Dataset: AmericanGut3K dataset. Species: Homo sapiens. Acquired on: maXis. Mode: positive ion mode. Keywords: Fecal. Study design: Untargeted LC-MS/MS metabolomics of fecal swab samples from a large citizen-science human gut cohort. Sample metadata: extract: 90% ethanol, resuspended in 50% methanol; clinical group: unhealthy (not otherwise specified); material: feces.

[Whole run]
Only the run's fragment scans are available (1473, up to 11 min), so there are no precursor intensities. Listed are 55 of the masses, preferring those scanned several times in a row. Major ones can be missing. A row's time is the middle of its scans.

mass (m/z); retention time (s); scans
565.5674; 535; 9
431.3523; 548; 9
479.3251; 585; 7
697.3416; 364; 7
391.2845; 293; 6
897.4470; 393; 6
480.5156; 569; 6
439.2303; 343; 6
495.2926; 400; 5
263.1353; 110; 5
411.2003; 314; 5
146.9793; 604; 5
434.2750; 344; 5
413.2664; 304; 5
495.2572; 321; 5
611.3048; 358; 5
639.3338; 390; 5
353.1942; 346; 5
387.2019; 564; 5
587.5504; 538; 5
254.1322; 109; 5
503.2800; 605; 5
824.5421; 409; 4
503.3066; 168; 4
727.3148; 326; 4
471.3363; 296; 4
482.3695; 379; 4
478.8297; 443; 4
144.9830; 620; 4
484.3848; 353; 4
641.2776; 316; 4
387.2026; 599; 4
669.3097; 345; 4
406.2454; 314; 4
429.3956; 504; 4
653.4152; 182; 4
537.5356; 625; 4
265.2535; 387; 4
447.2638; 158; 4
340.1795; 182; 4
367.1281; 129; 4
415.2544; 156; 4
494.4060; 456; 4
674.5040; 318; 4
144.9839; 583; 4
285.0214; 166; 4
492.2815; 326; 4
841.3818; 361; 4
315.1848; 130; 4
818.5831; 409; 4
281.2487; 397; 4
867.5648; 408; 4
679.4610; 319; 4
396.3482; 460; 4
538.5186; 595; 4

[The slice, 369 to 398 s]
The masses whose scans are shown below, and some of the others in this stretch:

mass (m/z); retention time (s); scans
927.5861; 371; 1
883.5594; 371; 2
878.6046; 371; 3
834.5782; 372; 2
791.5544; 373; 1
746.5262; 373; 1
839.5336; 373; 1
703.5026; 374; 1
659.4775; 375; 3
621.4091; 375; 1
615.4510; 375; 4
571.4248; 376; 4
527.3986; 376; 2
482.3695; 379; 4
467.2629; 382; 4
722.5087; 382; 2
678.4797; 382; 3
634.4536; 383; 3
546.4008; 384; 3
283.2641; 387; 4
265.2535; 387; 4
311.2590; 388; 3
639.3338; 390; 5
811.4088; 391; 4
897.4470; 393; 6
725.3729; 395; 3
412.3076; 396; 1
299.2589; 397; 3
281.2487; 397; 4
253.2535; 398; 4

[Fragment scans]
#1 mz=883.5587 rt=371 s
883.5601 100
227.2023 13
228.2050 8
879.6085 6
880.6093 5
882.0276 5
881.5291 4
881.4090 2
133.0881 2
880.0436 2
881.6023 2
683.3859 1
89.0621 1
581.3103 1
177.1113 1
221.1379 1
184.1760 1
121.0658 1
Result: Ion formula probably C42H84NaO17+.

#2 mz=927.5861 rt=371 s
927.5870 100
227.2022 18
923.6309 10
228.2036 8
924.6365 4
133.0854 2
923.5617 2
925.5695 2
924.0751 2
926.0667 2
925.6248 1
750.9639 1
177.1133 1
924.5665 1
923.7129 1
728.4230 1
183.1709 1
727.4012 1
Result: Ion formula probably C44H88NaO18+. A better scan would help confirm this.

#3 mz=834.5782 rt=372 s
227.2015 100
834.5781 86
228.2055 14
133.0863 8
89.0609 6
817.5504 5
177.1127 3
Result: [M+NH4]+ of C40H80O16; probably CCCCCCCCCCCC(=O)OCCOCCOCCOCCOCCOCCOCCOCCOCCOCCOCCOCCOCCOCCO or a near isomer.
Peak assignments:
834.5781 C40H84NO16+ precursor
817.5504 C40H81O16+ loss of NH3
227.2015 C14H27O2+
133.0863 C6H13O3+

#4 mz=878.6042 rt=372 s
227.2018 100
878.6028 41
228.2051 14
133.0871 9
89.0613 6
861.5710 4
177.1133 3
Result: Ion formula probably C42H88NO17+. The call may need more than this one scan.

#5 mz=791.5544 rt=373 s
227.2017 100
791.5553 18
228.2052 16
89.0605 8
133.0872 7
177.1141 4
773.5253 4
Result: Ion formula probably C38H80NO15+. What was isolated is the M+1 isotope of that ion.

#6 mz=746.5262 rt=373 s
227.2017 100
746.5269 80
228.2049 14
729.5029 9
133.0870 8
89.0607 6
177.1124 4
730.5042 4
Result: Ion formula probably C36H76NO14+. A better scan would help confirm this.

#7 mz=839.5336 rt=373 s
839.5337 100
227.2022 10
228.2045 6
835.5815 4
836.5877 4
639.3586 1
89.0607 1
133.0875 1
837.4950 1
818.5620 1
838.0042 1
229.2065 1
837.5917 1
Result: Comes out with scan 3, and together they fit one molecule, C40H80O16, as [M+NH4]+ there and [M+Na]+ here. So this ion is probably C40H80NaO16+.

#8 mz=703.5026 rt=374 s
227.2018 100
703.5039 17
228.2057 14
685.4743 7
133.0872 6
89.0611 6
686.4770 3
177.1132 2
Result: Ion formula probably C34H72NO13+. What was isolated is the M+1 isotope of that ion.

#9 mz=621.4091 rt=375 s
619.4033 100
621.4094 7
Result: Ion C30H60NaO11+, likely [M+Na]+ of C30H60O11; structure open. What was isolated is the M+2 isotope of that ion.

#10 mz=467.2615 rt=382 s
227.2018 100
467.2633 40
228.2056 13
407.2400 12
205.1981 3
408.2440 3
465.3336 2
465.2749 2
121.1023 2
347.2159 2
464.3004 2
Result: Ion formula probably C23H40NaO8+. A better scan would help confirm this.

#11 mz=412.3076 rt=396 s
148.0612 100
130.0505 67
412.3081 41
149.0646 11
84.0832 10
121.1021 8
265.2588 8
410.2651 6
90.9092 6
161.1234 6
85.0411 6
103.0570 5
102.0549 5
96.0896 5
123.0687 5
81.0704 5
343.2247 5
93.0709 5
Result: Small ions: 130.0505 C5H8NO3+, 102.0549 C4H8NO2+. Formula: undetermined. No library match.

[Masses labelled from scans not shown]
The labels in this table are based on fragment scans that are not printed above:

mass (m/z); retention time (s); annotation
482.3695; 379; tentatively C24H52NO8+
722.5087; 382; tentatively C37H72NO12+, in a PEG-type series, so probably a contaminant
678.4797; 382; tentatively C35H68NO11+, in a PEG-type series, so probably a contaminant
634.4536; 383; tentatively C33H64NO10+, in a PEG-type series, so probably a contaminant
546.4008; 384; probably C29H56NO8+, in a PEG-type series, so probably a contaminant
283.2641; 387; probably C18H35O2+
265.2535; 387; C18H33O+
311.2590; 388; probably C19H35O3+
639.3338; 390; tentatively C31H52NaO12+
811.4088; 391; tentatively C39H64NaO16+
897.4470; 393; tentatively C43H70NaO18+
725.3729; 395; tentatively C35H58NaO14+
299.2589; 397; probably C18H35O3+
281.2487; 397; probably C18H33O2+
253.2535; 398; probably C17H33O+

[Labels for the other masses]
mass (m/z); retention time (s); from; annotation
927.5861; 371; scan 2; tentatively C44H88NaO18+
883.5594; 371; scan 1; tentatively C42H84NaO17+
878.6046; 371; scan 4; tentatively C42H88NO17+
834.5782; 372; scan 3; likely CCCCCCCCCCCC(=O)OCCOCCOCCOCCOCCOCCOCCOCCOCCOCCOCCOCCOCCOCCO or an isomer, C40H80O16 [M+NH4]+, usually a lab contaminant
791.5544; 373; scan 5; perhaps an isotope peak of C38H80NO15+
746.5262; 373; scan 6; tentatively C36H76NO14+
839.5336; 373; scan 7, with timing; probably [M+Na]+ of the molecule that gives 834.5782 (C40H80O16), usually a lab contaminant
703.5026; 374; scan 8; perhaps an isotope peak of C34H72NO13+, in a PEG-type series, so probably a contaminant
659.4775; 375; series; probably an ethoxylated polymer, one of a series 44.026 Da apart in neutral mass
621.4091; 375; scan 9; perhaps an isotope peak of C30H60NaO11+
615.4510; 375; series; probably an ethoxylated polymer, one of a series 44.026 Da apart in neutral mass
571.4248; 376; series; probably an ethoxylated polymer, one of a series 44.026 Da apart in neutral mass
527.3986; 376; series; probably an ethoxylated polymer, one of a series 44.026 Da apart in neutral mass
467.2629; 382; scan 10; tentatively C23H40NaO8+
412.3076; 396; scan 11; no label

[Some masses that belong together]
- At 372 s, 2 masses probably come from one molecule, likely CCCCCCCCCCCC(=O)OCCOCCOCCOCCOCCOCCOCCOCCOCCOCCOCCOCCOCCOCCO or an isomer (C40H80O16), usually a lab contaminant: 834.5782 [M+NH4]+ and 839.5336 [M+Na]+.